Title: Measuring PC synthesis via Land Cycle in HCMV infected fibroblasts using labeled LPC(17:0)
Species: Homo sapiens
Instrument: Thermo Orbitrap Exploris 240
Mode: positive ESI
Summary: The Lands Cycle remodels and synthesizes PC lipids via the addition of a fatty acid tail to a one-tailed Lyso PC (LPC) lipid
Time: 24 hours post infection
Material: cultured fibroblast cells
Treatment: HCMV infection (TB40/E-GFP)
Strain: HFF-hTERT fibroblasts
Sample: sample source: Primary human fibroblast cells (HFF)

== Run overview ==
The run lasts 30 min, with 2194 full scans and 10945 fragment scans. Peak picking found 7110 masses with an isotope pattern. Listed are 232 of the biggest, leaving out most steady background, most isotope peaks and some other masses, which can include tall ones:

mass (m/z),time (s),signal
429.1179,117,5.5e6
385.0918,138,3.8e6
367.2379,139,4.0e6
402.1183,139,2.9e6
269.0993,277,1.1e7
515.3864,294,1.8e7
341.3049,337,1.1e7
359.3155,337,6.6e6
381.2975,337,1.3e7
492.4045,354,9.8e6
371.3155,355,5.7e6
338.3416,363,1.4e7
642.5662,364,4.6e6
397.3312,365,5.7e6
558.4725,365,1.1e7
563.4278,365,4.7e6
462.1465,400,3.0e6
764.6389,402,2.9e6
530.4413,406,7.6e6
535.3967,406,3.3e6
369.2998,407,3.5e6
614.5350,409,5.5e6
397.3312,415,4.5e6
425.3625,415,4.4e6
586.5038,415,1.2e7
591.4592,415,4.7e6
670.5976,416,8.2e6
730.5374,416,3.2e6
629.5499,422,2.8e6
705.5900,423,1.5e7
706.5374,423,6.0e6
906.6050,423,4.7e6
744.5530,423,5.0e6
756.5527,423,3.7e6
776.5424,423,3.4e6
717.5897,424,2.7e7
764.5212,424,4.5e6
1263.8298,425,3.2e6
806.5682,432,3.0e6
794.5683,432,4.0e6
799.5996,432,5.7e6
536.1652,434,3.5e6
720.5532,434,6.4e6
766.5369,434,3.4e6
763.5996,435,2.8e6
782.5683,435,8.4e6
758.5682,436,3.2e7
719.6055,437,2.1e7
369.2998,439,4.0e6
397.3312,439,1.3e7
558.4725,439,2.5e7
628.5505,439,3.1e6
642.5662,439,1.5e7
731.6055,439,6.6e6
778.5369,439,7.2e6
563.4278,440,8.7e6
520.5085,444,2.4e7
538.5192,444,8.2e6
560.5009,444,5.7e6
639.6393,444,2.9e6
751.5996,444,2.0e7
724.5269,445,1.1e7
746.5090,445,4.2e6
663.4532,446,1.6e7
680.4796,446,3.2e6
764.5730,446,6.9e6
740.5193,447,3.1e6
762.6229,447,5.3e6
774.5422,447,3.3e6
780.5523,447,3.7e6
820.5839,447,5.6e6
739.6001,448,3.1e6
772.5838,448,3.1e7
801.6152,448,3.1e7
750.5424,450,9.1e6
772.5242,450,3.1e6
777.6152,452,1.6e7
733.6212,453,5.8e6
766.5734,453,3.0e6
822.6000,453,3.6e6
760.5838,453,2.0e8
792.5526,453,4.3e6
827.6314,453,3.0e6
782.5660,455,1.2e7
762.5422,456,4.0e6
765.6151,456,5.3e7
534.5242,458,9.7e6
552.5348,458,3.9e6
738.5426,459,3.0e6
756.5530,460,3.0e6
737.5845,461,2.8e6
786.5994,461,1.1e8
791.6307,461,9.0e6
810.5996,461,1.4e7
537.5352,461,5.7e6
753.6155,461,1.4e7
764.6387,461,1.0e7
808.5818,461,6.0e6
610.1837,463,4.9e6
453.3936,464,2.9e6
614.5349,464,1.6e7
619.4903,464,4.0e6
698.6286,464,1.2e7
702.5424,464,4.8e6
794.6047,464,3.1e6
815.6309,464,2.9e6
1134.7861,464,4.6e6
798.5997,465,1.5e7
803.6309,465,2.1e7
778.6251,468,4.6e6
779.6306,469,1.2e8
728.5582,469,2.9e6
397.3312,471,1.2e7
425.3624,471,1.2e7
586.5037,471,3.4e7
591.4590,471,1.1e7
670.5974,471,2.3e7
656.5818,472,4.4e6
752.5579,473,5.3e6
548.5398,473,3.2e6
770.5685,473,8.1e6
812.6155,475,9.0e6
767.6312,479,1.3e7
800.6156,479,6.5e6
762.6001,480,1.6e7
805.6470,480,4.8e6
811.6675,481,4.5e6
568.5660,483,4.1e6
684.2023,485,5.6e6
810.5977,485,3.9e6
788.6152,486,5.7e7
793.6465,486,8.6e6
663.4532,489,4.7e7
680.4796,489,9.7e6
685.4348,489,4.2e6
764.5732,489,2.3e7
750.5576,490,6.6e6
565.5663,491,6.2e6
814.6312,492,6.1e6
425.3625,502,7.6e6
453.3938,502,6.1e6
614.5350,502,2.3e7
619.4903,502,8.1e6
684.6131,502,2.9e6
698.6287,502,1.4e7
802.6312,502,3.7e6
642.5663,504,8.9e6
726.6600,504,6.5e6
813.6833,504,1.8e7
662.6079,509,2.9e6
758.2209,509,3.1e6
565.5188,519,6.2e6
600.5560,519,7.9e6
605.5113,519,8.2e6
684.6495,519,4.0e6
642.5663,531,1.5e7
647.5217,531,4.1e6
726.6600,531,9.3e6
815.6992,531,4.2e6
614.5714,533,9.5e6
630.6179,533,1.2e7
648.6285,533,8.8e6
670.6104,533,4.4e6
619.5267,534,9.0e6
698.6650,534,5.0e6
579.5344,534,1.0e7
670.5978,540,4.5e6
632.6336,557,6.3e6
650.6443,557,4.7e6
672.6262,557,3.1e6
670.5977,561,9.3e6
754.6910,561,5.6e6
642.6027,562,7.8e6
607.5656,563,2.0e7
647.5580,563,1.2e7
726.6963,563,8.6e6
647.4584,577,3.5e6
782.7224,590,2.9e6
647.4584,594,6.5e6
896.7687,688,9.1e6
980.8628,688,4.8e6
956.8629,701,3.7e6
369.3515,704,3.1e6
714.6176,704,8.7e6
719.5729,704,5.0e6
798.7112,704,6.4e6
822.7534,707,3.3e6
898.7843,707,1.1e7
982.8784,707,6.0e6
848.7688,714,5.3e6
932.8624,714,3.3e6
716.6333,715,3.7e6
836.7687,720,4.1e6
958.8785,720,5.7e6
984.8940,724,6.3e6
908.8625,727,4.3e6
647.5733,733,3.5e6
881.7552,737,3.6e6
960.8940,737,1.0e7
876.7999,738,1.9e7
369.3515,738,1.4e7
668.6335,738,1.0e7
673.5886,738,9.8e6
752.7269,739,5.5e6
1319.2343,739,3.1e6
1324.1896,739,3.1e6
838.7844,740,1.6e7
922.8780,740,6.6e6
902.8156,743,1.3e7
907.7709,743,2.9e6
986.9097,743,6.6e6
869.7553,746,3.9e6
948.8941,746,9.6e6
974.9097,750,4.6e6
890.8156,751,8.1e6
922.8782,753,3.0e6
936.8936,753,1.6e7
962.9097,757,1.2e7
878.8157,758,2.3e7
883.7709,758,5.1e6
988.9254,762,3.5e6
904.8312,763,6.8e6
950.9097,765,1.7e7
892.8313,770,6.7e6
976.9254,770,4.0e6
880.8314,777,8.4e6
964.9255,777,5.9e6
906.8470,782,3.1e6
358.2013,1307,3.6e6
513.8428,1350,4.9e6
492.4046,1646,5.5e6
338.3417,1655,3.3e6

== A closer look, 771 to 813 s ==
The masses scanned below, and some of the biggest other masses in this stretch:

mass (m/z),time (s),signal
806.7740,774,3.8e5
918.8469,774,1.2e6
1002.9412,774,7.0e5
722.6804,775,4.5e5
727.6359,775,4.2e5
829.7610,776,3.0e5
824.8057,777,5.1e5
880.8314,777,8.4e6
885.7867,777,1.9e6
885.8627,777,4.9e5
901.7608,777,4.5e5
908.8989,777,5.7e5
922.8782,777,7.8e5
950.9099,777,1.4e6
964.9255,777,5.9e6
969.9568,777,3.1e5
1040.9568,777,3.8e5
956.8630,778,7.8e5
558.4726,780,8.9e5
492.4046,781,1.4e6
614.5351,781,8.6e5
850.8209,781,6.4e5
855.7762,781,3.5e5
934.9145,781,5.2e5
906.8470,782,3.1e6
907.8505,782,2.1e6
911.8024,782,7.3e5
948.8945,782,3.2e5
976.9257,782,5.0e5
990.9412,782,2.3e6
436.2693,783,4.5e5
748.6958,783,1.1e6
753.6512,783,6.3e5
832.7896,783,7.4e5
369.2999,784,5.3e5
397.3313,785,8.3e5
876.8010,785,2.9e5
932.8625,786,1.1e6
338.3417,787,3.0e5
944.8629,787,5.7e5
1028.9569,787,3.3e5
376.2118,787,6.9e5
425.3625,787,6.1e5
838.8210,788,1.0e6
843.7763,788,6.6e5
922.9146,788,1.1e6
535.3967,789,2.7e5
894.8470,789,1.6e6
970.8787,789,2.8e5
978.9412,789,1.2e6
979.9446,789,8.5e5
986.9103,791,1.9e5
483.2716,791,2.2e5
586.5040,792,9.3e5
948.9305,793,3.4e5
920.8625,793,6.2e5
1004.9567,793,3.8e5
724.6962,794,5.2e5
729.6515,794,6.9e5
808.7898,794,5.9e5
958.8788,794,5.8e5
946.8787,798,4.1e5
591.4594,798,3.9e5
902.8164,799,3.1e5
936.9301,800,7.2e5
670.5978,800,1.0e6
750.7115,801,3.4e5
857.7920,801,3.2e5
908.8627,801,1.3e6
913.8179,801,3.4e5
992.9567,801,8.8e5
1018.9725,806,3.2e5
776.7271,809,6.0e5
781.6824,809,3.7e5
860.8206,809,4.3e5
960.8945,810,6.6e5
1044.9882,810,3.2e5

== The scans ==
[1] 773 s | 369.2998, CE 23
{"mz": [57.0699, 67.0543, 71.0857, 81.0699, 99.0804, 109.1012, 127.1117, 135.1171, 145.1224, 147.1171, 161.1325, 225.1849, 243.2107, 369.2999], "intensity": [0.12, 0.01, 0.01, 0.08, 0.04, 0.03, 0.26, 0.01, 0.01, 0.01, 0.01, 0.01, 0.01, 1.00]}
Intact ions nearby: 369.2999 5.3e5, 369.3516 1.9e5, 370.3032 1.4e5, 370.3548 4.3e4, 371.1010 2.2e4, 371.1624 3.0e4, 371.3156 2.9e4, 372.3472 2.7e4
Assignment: Ion formula C22H41O4+; adduct and structure open. Likely class: Fatty Acyls. May be an in-source fragment.
Assigned peaks:
369.2999: C22H41O4+ precursor
225.1849: C14H25O2+ (loss of C8H16O2)
145.1224: C8H17O2+
127.1117: C8H15O+
109.1012: C8H13+
99.0804: C6H11O+
81.0699: C6H9+
67.0543: C5H7+
57.0699: C4H9+

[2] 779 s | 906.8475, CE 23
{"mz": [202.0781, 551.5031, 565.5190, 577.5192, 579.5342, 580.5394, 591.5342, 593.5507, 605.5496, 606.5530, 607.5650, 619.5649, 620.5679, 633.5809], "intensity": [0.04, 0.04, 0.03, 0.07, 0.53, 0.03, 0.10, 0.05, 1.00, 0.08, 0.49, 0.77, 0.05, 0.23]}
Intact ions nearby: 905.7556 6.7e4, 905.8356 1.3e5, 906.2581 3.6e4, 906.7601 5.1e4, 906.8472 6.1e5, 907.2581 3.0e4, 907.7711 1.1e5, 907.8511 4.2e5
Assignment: triacylglycerol; TG 54:1; C57H108O6; [M+NH4]+.
Assigned peaks:
633.5809: C41H77O4+
619.5649: C40H75O4+
607.5650: C39H75O4+
605.5496: C39H73O4+
593.5507: C38H73O4+
591.5342: C38H71O4+
579.5342: C37H71O4+
577.5192: C37H69O4+
551.5031: C35H67O4+

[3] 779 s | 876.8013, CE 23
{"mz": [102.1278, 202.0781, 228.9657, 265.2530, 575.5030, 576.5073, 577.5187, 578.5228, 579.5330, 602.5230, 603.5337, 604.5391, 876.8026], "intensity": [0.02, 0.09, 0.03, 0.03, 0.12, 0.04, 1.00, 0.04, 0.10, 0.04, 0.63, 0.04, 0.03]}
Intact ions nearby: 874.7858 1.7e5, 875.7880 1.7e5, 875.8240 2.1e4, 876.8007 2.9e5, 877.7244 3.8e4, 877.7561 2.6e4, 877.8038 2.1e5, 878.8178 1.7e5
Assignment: Lipid: TG 52:2 (C55H102O6, [M+NH4]+).
Assigned peaks:
876.8026: C55H106NO6+ precursor
603.5337: C39H71O4+
579.5330: C37H71O4+
577.5187: C37H69O4+
575.5030: C37H67O4+

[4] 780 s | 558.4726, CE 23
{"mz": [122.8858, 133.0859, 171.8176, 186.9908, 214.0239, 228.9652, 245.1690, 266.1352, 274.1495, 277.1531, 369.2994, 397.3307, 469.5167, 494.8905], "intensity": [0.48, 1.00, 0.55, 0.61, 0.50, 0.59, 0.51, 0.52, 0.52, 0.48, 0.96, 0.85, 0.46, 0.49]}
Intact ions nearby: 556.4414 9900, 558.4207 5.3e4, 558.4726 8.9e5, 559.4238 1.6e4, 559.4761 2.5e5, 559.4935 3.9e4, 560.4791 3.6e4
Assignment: Ion formula probably C32H64NO6+.

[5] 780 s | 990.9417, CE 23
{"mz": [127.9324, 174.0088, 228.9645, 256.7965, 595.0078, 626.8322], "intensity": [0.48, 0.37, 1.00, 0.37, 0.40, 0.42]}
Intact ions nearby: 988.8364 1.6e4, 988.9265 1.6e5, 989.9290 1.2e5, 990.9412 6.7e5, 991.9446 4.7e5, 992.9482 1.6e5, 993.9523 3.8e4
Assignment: Ion formula probably C63H124NO6+. This scan alone may not settle the call. Some main peaks are unassigned, so the spectrum may be mixed.

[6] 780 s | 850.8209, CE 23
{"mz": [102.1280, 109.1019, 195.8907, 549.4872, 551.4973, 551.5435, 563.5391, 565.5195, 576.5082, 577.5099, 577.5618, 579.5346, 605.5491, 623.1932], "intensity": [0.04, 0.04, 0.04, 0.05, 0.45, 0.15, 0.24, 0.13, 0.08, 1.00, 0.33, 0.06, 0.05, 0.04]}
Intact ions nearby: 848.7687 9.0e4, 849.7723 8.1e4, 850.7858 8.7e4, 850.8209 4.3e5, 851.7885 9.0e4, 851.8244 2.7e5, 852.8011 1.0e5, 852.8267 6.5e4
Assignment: Ion formula probably C54H108NO5+. Some main peaks are unassigned, so the spectrum may be mixed.

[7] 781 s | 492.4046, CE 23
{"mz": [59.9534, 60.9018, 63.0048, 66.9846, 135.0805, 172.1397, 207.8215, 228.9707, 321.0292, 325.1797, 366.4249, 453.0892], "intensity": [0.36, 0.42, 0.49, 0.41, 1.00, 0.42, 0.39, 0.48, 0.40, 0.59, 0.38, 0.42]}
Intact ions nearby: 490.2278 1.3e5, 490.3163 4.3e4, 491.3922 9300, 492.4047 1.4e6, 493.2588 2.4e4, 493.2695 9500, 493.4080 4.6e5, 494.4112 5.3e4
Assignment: Ion formula probably C30H54NO4+. This scan alone may not settle the call. Some main peaks are unassigned, so the spectrum may be mixed.

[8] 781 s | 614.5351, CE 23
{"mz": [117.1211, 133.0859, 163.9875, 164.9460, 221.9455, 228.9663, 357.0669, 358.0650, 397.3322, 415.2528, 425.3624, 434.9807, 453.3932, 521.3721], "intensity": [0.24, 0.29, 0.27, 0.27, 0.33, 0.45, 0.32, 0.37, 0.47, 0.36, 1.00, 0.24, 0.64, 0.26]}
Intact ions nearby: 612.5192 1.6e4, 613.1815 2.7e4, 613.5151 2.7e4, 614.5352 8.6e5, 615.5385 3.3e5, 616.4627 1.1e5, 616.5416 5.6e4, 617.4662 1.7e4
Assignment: C36H72NO6+; most likely C36H68O6 as [M+NH4]+. No structure assigned. Some main peaks are unassigned, so the spectrum may be mixed.

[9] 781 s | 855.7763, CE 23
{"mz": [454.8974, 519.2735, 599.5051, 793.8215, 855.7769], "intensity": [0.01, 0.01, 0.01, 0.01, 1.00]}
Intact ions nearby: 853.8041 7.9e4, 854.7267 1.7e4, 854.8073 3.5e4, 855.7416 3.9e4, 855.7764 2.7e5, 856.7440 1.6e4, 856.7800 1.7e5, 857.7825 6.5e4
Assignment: Ion formula probably C54H104NaO5+. This ion alone may not settle the call.

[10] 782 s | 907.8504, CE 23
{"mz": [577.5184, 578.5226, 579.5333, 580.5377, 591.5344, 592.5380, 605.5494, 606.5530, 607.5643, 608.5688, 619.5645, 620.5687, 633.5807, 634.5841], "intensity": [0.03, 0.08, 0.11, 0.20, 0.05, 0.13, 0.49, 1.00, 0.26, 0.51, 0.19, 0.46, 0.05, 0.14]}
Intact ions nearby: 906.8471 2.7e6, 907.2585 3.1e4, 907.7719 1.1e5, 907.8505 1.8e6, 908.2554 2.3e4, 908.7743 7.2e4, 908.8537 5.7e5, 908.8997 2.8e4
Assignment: Ion formula C57H112NO6+; adduct and structure open. What was isolated is the M+1 isotope of that ion.

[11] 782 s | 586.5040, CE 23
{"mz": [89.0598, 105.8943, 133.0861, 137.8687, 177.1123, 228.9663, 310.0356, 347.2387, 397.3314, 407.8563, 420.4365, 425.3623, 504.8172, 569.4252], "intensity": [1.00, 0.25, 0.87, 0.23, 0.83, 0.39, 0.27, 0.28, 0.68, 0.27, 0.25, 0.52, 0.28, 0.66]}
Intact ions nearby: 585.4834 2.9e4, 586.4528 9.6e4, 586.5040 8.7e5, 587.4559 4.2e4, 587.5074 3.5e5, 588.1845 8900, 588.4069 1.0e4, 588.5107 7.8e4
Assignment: Ion formula probably C34H68NO6+.
Assigned peaks:
425.3623: C26H49O4+ (loss of C8H19NO2)
397.3314: C24H45O4+ (loss of C10H23NO2)

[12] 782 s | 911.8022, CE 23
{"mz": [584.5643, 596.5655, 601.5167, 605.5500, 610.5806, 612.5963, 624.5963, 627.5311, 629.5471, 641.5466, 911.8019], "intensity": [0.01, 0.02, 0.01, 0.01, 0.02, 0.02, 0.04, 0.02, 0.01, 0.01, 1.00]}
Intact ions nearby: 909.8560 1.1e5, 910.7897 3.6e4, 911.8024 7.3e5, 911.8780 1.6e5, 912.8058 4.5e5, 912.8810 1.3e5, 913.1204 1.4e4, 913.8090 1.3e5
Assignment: Appears at about the same time as scan 2, and together they fit one molecule, C57H108O6, as [M+NH4]+ there and [M+Na]+ here. That would make the ion C57H108NaO6+.

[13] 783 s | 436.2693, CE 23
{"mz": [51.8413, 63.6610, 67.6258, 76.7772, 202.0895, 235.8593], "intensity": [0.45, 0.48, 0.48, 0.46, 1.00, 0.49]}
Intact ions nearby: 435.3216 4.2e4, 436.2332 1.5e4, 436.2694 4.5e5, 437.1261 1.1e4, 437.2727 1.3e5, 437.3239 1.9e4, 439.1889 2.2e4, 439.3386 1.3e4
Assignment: Ion formula probably C24H38NO6+. This scan alone may not settle the call. Some main peaks are unassigned, so the spectrum may be mixed.

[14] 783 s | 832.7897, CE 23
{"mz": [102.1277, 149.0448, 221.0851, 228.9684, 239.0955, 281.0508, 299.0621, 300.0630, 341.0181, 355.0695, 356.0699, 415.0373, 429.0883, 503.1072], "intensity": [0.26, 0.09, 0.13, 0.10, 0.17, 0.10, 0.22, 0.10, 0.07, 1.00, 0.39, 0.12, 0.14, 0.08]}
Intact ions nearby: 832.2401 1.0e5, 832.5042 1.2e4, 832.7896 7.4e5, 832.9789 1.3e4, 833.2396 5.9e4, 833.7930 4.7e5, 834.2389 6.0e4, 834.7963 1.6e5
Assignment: No confident formula. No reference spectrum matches.

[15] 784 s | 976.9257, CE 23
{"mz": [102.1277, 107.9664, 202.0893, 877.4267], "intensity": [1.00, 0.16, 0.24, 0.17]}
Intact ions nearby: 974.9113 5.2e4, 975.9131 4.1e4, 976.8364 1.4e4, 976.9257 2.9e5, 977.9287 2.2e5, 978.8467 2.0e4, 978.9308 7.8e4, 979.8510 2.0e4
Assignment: Ion formula probably C62H122NO6+. Likely class: Glycerolipids.

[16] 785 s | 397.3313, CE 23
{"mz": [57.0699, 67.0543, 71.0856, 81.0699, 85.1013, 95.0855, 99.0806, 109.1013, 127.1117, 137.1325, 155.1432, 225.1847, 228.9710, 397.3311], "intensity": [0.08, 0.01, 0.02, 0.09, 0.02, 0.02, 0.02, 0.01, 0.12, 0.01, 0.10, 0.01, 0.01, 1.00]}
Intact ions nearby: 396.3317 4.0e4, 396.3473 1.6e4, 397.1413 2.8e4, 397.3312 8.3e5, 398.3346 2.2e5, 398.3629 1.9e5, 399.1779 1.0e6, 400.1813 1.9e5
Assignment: Ion formula C24H45O4+; adduct and structure open. Likely class: Fatty Acyls. May be an in-source fragment.
Assigned peaks:
397.3311: C24H45O4+ precursor
225.1847: C14H25O2+ (loss of C10H20O2)
155.1432: C10H19O+
137.1325: C10H17+
127.1117: C8H15O+
109.1013: C8H13+
99.0806: C6H11O+
95.0855: C7H11+
85.1013: C6H13+
81.0699: C6H9+
71.0856: C5H11+
67.0543: C5H7+
57.0699: C4H9+

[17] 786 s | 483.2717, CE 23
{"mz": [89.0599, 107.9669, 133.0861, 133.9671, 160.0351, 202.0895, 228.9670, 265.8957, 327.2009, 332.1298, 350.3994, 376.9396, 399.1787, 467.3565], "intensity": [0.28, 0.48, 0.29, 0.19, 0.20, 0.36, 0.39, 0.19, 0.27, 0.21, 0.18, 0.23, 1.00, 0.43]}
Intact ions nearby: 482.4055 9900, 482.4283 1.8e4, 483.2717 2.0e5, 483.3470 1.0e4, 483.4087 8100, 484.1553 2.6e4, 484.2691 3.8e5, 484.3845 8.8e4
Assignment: No confident formula. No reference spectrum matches.

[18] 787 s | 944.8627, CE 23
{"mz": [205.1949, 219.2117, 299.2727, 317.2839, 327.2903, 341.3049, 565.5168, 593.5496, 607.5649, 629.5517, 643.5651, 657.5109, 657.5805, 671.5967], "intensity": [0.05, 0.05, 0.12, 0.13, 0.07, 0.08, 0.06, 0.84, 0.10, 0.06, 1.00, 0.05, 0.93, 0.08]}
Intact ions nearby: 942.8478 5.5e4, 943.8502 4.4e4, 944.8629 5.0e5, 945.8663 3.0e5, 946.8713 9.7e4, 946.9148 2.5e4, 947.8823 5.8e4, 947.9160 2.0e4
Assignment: Level 3: TG 57:3 | C60H110O6 | [M+NH4]+.
Assigned peaks:
671.5967: C44H79O4+
657.5805: C43H77O4+
643.5651: C42H75O4+
629.5517: C41H73O4+
607.5649: C39H75O4+
593.5496: C38H73O4+
341.3049: C21H41O3+
327.2903: C20H39O3+
317.2839: C22H37O+
299.2727: C22H35+
205.1949: C15H25+

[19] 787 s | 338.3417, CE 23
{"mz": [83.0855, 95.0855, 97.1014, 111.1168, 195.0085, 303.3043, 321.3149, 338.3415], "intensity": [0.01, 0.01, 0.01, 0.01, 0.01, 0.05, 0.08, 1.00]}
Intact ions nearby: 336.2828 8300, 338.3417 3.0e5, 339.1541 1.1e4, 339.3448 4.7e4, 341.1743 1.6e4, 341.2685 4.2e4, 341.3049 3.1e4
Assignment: Ion formula C22H44NO+; adduct and structure open.
Assigned peaks:
338.3415: C22H44NO+ precursor
321.3149: C22H41O+ (loss of NH3)
303.3043: C22H39+ (loss of H2O + NH3)
111.1168: C8H15+
97.1014: C7H13+
95.0855: C7H11+
83.0855: C6H11+

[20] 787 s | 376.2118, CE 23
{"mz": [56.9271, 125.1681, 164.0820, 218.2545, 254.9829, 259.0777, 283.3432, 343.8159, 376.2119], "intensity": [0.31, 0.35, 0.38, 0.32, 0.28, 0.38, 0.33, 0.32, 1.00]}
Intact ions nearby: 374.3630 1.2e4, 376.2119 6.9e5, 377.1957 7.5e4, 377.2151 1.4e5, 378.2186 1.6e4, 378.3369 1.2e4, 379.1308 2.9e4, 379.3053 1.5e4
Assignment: Ion formula probably C21H30NO5+. This scan alone may not settle the call. Some main peaks are unassigned, so the spectrum may be mixed.

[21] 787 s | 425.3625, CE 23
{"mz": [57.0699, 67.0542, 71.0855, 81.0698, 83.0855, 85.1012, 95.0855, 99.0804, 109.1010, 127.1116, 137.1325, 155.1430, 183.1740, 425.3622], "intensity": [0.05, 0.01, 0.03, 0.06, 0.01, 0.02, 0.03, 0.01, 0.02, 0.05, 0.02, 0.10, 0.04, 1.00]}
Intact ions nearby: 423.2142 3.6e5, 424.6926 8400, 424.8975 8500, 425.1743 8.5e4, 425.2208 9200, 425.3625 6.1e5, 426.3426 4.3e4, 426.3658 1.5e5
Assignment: Ion formula C26H49O4+; adduct and structure open. May be an in-source fragment.
Assigned peaks:
425.3622: C26H49O4+ precursor
183.1740: C12H23O+
155.1430: C10H19O+
137.1325: C10H17+
127.1116: C8H15O+
109.1010: C8H13+
99.0804: C6H11O+
95.0855: C7H11+
85.1012: C6H13+
83.0855: C6H11+
81.0698: C6H9+
71.0855: C5H11+
67.0542: C5H7+
57.0699: C4H9+

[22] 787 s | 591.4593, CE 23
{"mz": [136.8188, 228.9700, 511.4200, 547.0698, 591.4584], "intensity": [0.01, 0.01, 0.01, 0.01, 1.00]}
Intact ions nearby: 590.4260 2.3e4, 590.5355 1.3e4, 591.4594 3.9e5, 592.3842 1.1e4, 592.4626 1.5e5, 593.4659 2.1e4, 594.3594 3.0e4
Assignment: Ion formula C34H64NaO6+; adduct and structure open. This ion alone may not settle the call.

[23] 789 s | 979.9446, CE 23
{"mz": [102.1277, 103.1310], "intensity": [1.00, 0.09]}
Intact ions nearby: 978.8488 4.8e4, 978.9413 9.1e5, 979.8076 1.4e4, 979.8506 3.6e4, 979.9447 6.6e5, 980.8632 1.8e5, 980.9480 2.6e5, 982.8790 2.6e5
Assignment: Ion formula probably C62H124NO6+. What was isolated is the M+1 isotope of that ion.

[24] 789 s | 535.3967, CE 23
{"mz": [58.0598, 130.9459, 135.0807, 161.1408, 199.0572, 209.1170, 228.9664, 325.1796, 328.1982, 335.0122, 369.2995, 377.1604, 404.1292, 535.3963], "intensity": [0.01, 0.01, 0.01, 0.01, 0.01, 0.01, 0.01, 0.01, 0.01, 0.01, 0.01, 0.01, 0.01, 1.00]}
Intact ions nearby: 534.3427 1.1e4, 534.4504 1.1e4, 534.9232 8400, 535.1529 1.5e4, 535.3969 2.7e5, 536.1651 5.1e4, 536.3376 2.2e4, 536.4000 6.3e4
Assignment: Ion formula probably C30H56NaO6+. This ion alone may not settle the call.

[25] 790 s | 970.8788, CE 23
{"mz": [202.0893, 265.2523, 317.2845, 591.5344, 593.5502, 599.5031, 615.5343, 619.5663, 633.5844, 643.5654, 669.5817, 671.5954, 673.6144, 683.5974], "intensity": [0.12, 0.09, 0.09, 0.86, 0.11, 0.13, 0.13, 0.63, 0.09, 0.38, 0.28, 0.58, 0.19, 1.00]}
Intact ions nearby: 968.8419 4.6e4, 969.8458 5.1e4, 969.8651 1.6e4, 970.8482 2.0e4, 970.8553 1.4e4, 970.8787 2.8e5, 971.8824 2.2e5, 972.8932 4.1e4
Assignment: Lipid: TG 59:4 (C62H112O6, [M+NH4]+).
Assigned peaks:
683.5974: C45H79O4+
673.6144: C44H81O4+
671.5954: C44H79O4+
669.5817: C44H77O4+
643.5654: C42H75O4+
619.5663: C40H75O4+
615.5343: C40H71O4+
599.5031: C39H67O4+
593.5502: C38H73O4+
591.5344: C38H71O4+
317.2845: C22H37O+
265.2523: C18H33O+

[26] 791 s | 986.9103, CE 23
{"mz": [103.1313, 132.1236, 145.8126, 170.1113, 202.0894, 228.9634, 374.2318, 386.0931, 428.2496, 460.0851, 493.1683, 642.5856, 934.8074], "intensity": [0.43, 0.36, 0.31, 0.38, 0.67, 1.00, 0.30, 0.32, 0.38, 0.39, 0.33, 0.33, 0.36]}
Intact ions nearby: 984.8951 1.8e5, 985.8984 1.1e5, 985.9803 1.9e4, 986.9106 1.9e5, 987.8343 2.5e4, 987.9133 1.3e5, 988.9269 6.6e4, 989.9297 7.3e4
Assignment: Ion formula probably C63H120NO6+. Some main peaks are unassigned, so the spectrum may be mixed.

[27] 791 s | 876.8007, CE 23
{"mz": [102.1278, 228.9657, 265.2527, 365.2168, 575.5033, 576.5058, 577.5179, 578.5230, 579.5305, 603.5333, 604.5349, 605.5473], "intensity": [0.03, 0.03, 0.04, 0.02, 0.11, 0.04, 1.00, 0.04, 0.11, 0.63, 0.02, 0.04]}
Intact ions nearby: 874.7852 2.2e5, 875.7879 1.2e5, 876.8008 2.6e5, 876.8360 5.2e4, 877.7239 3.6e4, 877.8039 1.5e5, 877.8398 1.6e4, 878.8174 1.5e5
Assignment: Lipid: TG 52:2 (C55H102O6, [M+NH4]+).
Assigned peaks:
603.5333: C39H71O4+
577.5179: C37H69O4+
575.5033: C37H67O4+
265.2527: C18H33O+

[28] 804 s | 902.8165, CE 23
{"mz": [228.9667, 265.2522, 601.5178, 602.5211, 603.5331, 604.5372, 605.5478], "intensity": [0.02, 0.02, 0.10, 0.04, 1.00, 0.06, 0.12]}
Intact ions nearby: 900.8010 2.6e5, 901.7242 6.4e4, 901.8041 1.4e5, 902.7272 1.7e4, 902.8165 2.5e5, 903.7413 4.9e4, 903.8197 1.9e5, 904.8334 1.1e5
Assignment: [M+NH4]+ of TG 54:3, C57H104O6 (rule-based lipid annotation).
Assigned peaks:
603.5331: C39H71O4+
601.5178: C39H69O4+

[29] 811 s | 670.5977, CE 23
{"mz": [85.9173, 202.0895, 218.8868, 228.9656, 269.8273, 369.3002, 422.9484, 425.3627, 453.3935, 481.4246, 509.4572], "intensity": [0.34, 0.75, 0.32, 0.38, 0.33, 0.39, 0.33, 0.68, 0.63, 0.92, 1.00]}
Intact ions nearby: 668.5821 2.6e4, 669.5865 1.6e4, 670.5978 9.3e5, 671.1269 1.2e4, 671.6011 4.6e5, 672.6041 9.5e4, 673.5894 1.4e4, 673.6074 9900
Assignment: Ion formula probably C40H80NO6+.
Assigned peaks:
509.4572: C32H61O4+ (loss of C8H19NO2)
481.4246: C30H57O4+ (loss of C10H23NO2)
453.3935: C28H53O4+
425.3627: C26H49O4+
369.3002: C22H41O4+

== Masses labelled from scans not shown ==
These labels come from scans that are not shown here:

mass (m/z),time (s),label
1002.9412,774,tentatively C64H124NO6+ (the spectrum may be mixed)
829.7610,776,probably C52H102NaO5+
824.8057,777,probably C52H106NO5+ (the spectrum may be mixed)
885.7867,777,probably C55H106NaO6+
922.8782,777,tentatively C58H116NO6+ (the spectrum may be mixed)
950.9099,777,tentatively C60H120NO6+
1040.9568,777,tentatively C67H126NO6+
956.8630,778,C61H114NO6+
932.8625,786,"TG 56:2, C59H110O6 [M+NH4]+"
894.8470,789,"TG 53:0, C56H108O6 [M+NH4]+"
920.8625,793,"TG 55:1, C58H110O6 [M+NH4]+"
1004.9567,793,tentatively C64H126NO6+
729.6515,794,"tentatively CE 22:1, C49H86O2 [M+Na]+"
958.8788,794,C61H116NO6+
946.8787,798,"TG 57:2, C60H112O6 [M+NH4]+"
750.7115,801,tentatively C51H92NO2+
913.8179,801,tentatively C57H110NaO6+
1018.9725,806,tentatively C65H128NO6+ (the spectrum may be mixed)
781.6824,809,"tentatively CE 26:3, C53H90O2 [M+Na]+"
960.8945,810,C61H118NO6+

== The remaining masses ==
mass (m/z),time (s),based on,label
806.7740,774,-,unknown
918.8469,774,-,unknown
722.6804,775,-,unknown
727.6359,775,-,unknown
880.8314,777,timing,probably [M+NH4]+ of the molecule that gives 885.7867 (C55H106O6)
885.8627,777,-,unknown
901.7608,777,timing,probably [M+K]+ of the molecule that gives 885.7867 (C55H106O6)
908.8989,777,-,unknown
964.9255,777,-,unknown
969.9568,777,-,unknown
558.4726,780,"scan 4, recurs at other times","tentatively C32H64NO6+ (perhaps background, or a peak's tail)"
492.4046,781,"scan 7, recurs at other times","tentatively C30H54NO4+ (the spectrum may be mixed) (perhaps background, or a peak's tail)"
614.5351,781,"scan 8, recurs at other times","probably C36H68O6 [M+NH4]+ (the spectrum may be mixed) (perhaps background, or a peak's tail)"
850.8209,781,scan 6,tentatively C54H108NO5+ (the spectrum may be mixed)
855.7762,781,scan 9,tentatively C54H104NaO5+
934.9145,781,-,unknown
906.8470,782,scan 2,"TG 54:1, C57H108O6 [M+NH4]+"
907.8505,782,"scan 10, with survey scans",probably an isotope peak of 906.8470
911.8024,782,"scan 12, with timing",probably [M+Na]+ of the molecule that gives 906.8470 (TG 54:1)
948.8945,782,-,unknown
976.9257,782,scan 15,tentatively C62H122NO6+
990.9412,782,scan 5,tentatively C63H124NO6+ (the spectrum may be mixed)
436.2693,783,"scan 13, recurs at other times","tentatively C24H38NO6+ (the spectrum may be mixed) (perhaps background, or a peak's tail)"
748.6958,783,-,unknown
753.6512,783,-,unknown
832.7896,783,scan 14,unknown
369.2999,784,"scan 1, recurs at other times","C22H41O4+ (perhaps background, or a peak's tail)"
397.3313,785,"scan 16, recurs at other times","C24H45O4+ (perhaps background, or a peak's tail)"
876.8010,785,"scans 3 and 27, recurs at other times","TG 52:2, C55H102O6 [M+NH4]+ (perhaps background, or a peak's tail)"
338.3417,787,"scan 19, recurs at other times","C22H44NO+ (perhaps background, or a peak's tail)"
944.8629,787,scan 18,"TG 57:3, C60H110O6 [M+NH4]+"
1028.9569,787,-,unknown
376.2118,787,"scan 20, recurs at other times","tentatively C21H30NO5+ (the spectrum may be mixed) (perhaps background, or a peak's tail)"
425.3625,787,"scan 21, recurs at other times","C26H49O4+ (perhaps background, or a peak's tail)"
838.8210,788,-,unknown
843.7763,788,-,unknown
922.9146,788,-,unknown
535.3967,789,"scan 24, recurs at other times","tentatively C30H56NaO6+ (perhaps background, or a peak's tail)"
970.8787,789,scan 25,"TG 59:4, C62H112O6 [M+NH4]+"
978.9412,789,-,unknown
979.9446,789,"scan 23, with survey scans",probably an isotope peak of 978.9412
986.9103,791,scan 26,tentatively C63H120NO6+ (the spectrum may be mixed)
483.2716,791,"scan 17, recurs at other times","unknown (perhaps background, or a peak's tail)"
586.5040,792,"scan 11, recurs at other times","tentatively C34H68NO6+ (perhaps background, or a peak's tail)"
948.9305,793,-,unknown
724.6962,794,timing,probably [M+NH4]+ of the molecule that gives 729.6515 (tentatively CE 22:1)
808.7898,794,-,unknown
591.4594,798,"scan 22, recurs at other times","probably C34H64NaO6+ (perhaps background, or a peak's tail)"
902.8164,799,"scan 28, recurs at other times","TG 54:3, C57H104O6 [M+NH4]+ (perhaps background, or a peak's tail)"
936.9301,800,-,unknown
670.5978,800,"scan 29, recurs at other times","tentatively C40H80NO6+ (perhaps background, or a peak's tail)"
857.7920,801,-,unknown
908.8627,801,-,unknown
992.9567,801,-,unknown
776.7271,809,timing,probably [M+NH4]+ of the molecule that gives 781.6824 (tentatively CE 26:3)
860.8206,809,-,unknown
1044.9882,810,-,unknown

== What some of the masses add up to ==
- At 777 s, 3 masses probably come from one molecule, C55H106O6: 885.7867 [M+Na]+, 880.8314 [M+NH4]+ and 901.7608 [M+K]+.
- At 782 s, 2 masses probably come from one molecule, TG 54:1 (C57H108O6): 906.8470 [M+NH4]+ and 911.8024 [M+Na]+.
- At 794 s, 2 masses probably come from one molecule, tentatively CE 22:1 (C49H86O2): 729.6515 [M+Na]+ and 724.6962 [M+NH4]+.
- At 809 s, 2 masses probably come from one molecule, tentatively CE 26:3 (C53H90O2): 781.6824 [M+Na]+ and 776.7271 [M+NH4]+.